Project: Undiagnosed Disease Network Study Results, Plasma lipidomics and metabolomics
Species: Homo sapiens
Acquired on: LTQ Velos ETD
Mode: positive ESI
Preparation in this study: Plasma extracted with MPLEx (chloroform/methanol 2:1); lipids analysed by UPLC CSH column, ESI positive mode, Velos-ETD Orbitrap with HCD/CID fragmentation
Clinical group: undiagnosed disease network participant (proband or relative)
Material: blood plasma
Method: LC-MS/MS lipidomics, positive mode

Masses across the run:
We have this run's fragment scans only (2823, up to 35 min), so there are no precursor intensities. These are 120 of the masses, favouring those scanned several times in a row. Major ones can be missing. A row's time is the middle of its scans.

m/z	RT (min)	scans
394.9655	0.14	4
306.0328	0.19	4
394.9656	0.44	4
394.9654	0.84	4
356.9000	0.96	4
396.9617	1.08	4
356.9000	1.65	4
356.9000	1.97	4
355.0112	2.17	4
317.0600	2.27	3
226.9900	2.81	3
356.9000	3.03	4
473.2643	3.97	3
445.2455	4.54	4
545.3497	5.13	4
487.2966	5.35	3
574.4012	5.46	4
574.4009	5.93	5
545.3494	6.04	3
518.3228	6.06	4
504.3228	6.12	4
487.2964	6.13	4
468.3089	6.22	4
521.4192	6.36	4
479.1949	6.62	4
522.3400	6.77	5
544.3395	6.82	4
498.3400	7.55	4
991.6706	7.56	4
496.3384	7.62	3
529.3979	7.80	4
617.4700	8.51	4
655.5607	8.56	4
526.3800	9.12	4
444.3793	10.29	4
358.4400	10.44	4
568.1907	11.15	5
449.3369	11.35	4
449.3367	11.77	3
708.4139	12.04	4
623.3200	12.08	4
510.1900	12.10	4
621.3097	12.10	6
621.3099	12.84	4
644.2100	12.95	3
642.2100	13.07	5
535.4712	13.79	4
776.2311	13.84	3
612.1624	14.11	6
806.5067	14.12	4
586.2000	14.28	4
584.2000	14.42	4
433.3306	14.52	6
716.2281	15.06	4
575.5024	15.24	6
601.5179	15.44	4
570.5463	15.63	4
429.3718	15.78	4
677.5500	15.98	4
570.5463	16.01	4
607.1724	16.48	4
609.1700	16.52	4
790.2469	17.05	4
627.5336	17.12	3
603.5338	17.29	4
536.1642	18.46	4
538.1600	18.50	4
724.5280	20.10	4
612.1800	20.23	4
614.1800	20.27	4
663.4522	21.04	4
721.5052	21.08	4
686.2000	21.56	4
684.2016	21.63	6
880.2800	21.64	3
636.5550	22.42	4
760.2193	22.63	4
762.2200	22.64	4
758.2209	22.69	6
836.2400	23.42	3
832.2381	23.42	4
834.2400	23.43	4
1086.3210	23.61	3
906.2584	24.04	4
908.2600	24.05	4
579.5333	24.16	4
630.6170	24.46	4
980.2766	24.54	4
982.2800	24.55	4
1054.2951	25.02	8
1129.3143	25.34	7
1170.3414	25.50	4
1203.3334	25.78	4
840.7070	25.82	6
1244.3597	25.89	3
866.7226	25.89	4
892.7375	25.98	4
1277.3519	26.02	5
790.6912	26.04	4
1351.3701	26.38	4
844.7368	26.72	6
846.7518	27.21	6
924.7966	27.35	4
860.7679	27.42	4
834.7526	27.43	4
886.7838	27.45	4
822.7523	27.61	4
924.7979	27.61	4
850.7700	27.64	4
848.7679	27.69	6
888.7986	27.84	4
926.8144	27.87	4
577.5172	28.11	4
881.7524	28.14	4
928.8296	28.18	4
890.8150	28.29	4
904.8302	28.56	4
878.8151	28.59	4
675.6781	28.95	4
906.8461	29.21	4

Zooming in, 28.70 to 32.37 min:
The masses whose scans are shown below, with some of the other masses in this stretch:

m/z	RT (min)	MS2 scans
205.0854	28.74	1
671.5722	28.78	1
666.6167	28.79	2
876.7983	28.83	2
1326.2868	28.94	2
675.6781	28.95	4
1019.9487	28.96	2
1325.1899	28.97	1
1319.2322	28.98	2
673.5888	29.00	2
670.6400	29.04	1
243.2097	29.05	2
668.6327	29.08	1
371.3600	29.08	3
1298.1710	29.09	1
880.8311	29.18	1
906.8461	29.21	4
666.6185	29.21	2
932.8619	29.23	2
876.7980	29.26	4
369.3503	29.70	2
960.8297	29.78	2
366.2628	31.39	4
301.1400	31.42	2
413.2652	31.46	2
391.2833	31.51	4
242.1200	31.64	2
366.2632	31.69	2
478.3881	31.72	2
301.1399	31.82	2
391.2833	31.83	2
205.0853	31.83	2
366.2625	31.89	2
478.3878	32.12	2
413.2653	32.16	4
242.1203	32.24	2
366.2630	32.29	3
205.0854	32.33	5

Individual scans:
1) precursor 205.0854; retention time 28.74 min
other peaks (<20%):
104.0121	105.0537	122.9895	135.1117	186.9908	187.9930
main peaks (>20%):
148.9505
Ion formula C12H13O3+; adduct and structure open. This scan alone may not settle the call. Much of the strong signal is not assigned to this ion.

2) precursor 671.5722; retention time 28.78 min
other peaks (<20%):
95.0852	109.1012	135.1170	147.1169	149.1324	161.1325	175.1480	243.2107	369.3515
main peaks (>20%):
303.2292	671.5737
C45H76O2, [M+Na]+: CE 18:2 or an isomer (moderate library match).
Annotated peaks:
161.1325: C12H17+
303.2292: C18H32NaO2+
369.3515: C27H45+
671.5737: precursor

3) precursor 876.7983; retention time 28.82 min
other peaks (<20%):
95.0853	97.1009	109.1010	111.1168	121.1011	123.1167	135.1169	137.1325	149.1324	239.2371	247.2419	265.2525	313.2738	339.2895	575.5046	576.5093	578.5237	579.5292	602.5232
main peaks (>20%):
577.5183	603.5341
Level 3: TG 52:2 | C55H102O6 | [M+NH4]+.
Annotated peaks:
95.0853: C7H11+
97.1009: C7H13+
109.1010: C8H13+
121.1011: C9H13+
123.1167: C9H15+
135.1169: C10H15+
239.2371: C16H31O+
247.2419: C18H31+
265.2525: C18H33O+
577.5183: C37H69O4+
603.5341: C39H71O4+

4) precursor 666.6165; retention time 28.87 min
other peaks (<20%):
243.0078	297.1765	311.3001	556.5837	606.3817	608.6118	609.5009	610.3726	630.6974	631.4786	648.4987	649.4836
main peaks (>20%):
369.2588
Appears at about the same time as scan 2, and the two masses fit one molecule, C45H76O2, as [M+Na]+ there and [M+NH4]+ here. That would make the ion C45H80NO2+.

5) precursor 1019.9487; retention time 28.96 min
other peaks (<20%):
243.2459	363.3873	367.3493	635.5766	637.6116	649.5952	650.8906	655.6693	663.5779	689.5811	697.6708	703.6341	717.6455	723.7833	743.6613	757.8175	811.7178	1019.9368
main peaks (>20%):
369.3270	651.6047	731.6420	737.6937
Ion formula probably C72H123O2+. This scan alone may not settle the call. Much of the strong signal is not assigned to this ion.

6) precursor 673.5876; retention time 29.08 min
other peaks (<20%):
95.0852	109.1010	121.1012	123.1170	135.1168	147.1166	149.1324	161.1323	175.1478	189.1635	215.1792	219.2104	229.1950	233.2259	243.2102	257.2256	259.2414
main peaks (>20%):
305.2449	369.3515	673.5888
Ion C45H78NaO2+, likely [M+Na]+ of C45H78O2; structure open. (p = 0.97). Likely class: Steroids and steroid derivatives.
Annotated peaks:
95.0852: C7H11+
135.1168: C10H15+
147.1166: C11H15+
149.1324: C11H17+
161.1323: C12H17+
175.1478: C13H19+
305.2449: C18H34NaO2+
369.3515: C27H45+
673.5888: precursor

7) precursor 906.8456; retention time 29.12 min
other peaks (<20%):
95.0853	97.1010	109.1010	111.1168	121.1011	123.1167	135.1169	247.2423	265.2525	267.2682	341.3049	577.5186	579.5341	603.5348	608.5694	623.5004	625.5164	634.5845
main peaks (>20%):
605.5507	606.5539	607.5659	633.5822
[M+NH4]+ of TG 54:1, C57H108O6 (rule-based lipid annotation).
Annotated peaks:
95.0853: C7H11+
97.1010: C7H13+
109.1010: C8H13+
111.1168: C8H15+
121.1011: C9H13+
123.1167: C9H15+
135.1169: C10H15+
265.2525: C18H33O+
267.2682: C18H35O+
341.3049: C21H41O3+
577.5186: C37H69O4+
579.5341: C37H71O4+
605.5507: C39H73O4+
607.5659: C39H75O4+
633.5822: C41H77O4+

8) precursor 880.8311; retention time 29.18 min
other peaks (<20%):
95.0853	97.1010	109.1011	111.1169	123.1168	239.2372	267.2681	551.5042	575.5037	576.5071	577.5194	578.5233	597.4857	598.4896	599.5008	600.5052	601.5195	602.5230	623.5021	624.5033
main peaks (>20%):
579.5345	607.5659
triacylglycerol; TG 52:0; C55H106O6; [M+NH4]+.
Annotated peaks:
95.0853: C7H11+
97.1010: C7H13+
109.1011: C8H13+
123.1168: C9H15+
239.2372: C16H31O+
267.2681: C18H35O+
551.5042: C35H67O4+
579.5345: C37H71O4+
607.5659: C39H75O4+

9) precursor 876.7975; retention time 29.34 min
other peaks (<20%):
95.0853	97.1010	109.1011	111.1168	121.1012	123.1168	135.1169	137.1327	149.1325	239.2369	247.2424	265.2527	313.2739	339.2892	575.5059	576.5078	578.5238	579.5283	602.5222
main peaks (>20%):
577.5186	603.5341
Lipid: TG 52:2 (C55H102O6, [M+NH4]+).
Annotated peaks:
95.0853: C7H11+
97.1010: C7H13+
109.1011: C8H13+
121.1012: C9H13+
123.1168: C9H15+
135.1169: C10H15+
149.1325: C11H17+
239.2369: C16H31O+
247.2424: C18H31+
265.2527: C18H33O+
577.5186: C37H69O4+
603.5341: C39H71O4+

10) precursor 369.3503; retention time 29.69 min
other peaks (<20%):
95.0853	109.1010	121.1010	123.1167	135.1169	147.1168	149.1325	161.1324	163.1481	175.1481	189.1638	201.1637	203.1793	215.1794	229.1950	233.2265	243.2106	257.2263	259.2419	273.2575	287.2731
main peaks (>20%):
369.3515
Ion formula C27H45+; adduct and structure open. (p = 1.00). Likely class: Steroids and steroid derivatives.
Annotated peaks:
95.0853: C7H11+
109.1010: C8H13+
121.1010: C9H13+
123.1167: C9H15+
135.1169: C10H15+
147.1168: C11H15+
149.1325: C11H17+
161.1324: C12H17+
163.1481: C12H19+
175.1481: C13H19+
189.1638: C14H21+
201.1637: C15H21+
203.1793: C15H23+
215.1794: C16H23+
229.1950: C17H25+
233.2265: C17H29+
243.2106: C18H27+
257.2263: C19H29+
259.2419: C19H31+
273.2575: C20H33+ (loss of C7H12)
287.2731: C21H35+ (loss of C6H10)
369.3515: precursor

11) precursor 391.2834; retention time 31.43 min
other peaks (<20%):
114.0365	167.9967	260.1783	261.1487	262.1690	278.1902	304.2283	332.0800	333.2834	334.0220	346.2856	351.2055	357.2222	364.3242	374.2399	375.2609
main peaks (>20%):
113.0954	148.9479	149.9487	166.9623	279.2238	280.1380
Ion formula probably C24H39O4+. Much of the strong signal is not assigned to this ion.

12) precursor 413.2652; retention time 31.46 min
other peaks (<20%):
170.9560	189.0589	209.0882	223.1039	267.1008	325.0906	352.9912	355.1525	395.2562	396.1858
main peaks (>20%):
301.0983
Ion formula C24H38NaO4+; adduct and structure open. This ion alone may not settle the call. Much of the strong signal is not assigned to this ion.

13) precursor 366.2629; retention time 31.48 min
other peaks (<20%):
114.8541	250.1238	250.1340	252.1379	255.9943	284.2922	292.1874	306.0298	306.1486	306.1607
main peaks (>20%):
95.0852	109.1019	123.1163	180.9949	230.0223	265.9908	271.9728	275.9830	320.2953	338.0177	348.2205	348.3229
Ion formula probably C21H36NO4+. This scan alone may not settle the call.

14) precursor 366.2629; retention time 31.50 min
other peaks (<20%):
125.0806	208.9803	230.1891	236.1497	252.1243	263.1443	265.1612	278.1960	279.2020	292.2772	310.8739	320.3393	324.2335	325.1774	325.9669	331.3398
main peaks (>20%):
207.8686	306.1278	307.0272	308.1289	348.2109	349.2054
Ion formula probably C21H36NO4+. Much of the strong signal is not assigned to this ion.

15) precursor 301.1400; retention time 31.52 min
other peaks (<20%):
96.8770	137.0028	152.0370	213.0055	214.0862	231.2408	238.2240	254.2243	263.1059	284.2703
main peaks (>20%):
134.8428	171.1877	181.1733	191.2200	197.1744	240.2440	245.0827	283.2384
Ion formula probably C16H22NaO4+. This scan alone may not settle the call. Much of the strong signal is not assigned to this ion.

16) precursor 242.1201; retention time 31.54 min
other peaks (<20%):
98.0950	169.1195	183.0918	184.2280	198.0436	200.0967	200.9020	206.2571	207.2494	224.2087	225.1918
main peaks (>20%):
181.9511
Ion formula probably C12H20NO2S+. This scan alone may not settle the call. Much of the strong signal is not assigned to this ion.

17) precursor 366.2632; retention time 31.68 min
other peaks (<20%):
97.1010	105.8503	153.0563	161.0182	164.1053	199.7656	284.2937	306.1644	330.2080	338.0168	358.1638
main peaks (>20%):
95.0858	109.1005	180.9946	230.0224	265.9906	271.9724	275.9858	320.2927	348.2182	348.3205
Ion formula probably C21H36NO4+. This scan alone may not settle the call.

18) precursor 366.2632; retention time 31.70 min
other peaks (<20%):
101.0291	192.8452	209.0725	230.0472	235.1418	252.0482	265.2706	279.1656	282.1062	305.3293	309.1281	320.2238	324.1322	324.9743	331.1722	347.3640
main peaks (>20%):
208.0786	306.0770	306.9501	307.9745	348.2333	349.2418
Ion formula probably C21H36NO4+. Much of the strong signal is not assigned to this ion.

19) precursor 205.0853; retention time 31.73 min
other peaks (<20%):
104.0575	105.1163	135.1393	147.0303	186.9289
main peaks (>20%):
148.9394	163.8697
Ion formula C12H13O3+; adduct and structure open. This scan alone may not settle the call. Much of the strong signal is not assigned to this ion.

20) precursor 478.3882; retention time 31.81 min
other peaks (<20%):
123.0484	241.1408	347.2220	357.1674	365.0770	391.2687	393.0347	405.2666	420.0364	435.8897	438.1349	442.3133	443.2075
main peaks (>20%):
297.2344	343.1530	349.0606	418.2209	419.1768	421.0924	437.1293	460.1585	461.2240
Ion formula probably C29H52NO4+. This scan alone may not settle the call. Much of the strong signal is not assigned to this ion.

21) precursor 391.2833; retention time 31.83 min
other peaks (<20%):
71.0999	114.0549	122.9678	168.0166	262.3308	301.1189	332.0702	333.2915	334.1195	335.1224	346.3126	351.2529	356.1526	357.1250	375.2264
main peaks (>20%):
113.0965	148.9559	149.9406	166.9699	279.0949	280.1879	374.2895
Ion formula probably C24H39O4+. Much of the strong signal is not assigned to this ion.

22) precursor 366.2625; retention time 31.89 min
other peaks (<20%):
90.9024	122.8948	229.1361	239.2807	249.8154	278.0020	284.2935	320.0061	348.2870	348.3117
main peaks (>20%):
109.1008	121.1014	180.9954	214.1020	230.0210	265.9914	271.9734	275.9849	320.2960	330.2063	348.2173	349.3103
Ion formula probably C21H36NO4+. This scan alone may not settle the call.

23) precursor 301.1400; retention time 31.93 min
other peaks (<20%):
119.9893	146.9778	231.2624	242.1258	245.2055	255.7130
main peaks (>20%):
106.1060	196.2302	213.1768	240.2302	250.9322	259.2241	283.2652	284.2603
Ion formula probably C16H22NaO4+. This scan alone may not settle the call. Much of the strong signal is not assigned to this ion.

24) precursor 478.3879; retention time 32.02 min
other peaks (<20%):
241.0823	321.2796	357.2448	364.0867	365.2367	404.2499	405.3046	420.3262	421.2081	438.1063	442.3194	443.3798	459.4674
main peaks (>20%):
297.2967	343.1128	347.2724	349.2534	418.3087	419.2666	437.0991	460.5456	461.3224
Ion formula probably C29H52NO4+. Much of the strong signal is not assigned to this ion.

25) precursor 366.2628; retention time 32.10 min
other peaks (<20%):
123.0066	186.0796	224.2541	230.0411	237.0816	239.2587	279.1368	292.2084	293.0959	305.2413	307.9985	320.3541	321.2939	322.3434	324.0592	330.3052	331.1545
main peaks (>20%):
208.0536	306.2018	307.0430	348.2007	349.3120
Ion formula probably C21H36NO4+. Much of the strong signal is not assigned to this ion.

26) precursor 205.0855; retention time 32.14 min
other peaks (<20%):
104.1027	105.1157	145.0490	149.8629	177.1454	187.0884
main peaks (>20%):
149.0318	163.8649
Ion formula probably C12H13O3+. Much of the strong signal is not assigned to this ion.

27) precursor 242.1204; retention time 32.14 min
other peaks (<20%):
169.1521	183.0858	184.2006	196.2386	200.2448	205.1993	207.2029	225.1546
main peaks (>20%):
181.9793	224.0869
Ion formula probably C12H20NO2S+. This scan alone may not settle the call. Much of the strong signal is not assigned to this ion.

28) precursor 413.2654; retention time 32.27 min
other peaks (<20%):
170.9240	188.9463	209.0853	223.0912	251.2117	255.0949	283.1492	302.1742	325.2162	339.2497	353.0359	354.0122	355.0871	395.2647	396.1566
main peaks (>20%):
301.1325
Ion formula probably C24H38NaO4+. This scan alone may not settle the call. Much of the strong signal is not assigned to this ion.

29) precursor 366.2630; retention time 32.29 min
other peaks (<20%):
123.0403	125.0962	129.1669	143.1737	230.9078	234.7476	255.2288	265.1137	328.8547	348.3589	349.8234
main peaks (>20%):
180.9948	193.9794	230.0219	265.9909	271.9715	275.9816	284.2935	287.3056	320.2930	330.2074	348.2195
Ion formula probably C21H36NO4+. This scan alone may not settle the call.

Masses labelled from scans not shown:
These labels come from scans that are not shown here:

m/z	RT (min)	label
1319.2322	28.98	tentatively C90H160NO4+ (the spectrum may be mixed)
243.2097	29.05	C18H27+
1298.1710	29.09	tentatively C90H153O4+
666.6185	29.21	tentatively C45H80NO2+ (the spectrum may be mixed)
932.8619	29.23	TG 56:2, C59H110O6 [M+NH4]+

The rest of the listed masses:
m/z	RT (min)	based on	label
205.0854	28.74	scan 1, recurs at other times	probably C12H13O3+ (the spectrum may be mixed) (perhaps background, or a peak's tail)
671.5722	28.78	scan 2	tentatively CE 18:2 or an isomer, C45H76O2 [M+Na]+
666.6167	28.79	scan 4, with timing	probably [M+NH4]+ of the molecule that gives 671.5722 (tentatively CE 18:2 or an isomer)
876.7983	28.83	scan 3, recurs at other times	TG 52:2, C55H102O6 [M+NH4]+ (perhaps background, or a peak's tail)
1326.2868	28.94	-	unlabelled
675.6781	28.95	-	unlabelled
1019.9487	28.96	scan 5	tentatively C72H123O2+ (the spectrum may be mixed)
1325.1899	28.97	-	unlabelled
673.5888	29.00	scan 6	probably C45H78O2 [M+Na]+
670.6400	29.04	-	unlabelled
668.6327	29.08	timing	probably [M+NH4]+ of the molecule that gives 673.5888 (C45H78O2)
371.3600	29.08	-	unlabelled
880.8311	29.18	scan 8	TG 52:0, C55H106O6 [M+NH4]+
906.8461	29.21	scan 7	TG 54:1, C57H108O6 [M+NH4]+
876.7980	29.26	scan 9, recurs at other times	TG 52:2, C55H102O6 [M+NH4]+ (perhaps background, or a peak's tail)
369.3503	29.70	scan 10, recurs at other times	C27H45+ (perhaps background, or a peak's tail)
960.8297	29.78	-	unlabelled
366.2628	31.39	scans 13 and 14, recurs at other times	tentatively C21H36NO4+ (perhaps background, or a peak's tail)
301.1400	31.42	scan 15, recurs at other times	tentatively C16H22NaO4+ (the spectrum may be mixed) (perhaps background, or a peak's tail)
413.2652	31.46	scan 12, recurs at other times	probably C24H38NaO4+ (the spectrum may be mixed) (perhaps background, or a peak's tail)
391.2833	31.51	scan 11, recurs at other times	tentatively C24H39O4+ (the spectrum may be mixed) (perhaps background, or a peak's tail)
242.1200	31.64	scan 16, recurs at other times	tentatively C12H20NO2S+ (the spectrum may be mixed) (perhaps background, or a peak's tail)
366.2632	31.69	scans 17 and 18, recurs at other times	tentatively C21H36NO4+ (perhaps background, or a peak's tail)
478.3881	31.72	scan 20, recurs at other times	tentatively C29H52NO4+ (the spectrum may be mixed) (perhaps background, or a peak's tail)
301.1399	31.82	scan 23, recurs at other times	tentatively C16H22NaO4+ (the spectrum may be mixed) (perhaps background, or a peak's tail)
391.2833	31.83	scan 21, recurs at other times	tentatively C24H39O4+ (the spectrum may be mixed) (perhaps background, or a peak's tail)
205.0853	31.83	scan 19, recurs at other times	probably C12H13O3+ (the spectrum may be mixed) (perhaps background, or a peak's tail)
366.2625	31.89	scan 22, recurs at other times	tentatively C21H36NO4+ (perhaps background, or a peak's tail)
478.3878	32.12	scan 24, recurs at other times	tentatively C29H52NO4+ (the spectrum may be mixed) (perhaps background, or a peak's tail)
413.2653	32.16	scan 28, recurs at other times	tentatively C24H38NaO4+ (the spectrum may be mixed) (perhaps background, or a peak's tail)
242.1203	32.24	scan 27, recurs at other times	tentatively C12H20NO2S+ (the spectrum may be mixed) (perhaps background, or a peak's tail)
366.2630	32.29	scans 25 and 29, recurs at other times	tentatively C21H36NO4+ (the spectrum may be mixed) (perhaps background, or a peak's tail)
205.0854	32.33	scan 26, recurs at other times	tentatively C12H13O3+ (the spectrum may be mixed) (perhaps background, or a peak's tail)

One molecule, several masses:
- At 28.78 min, 2 masses probably come from one molecule, tentatively CE 18:2 or an isomer (C45H76O2): 671.5722 [M+Na]+ and 666.6167 [M+NH4]+.
- At 29.00 min, 2 masses probably come from one molecule, C45H78O2: 673.5888 [M+Na]+ and 668.6327 [M+NH4]+.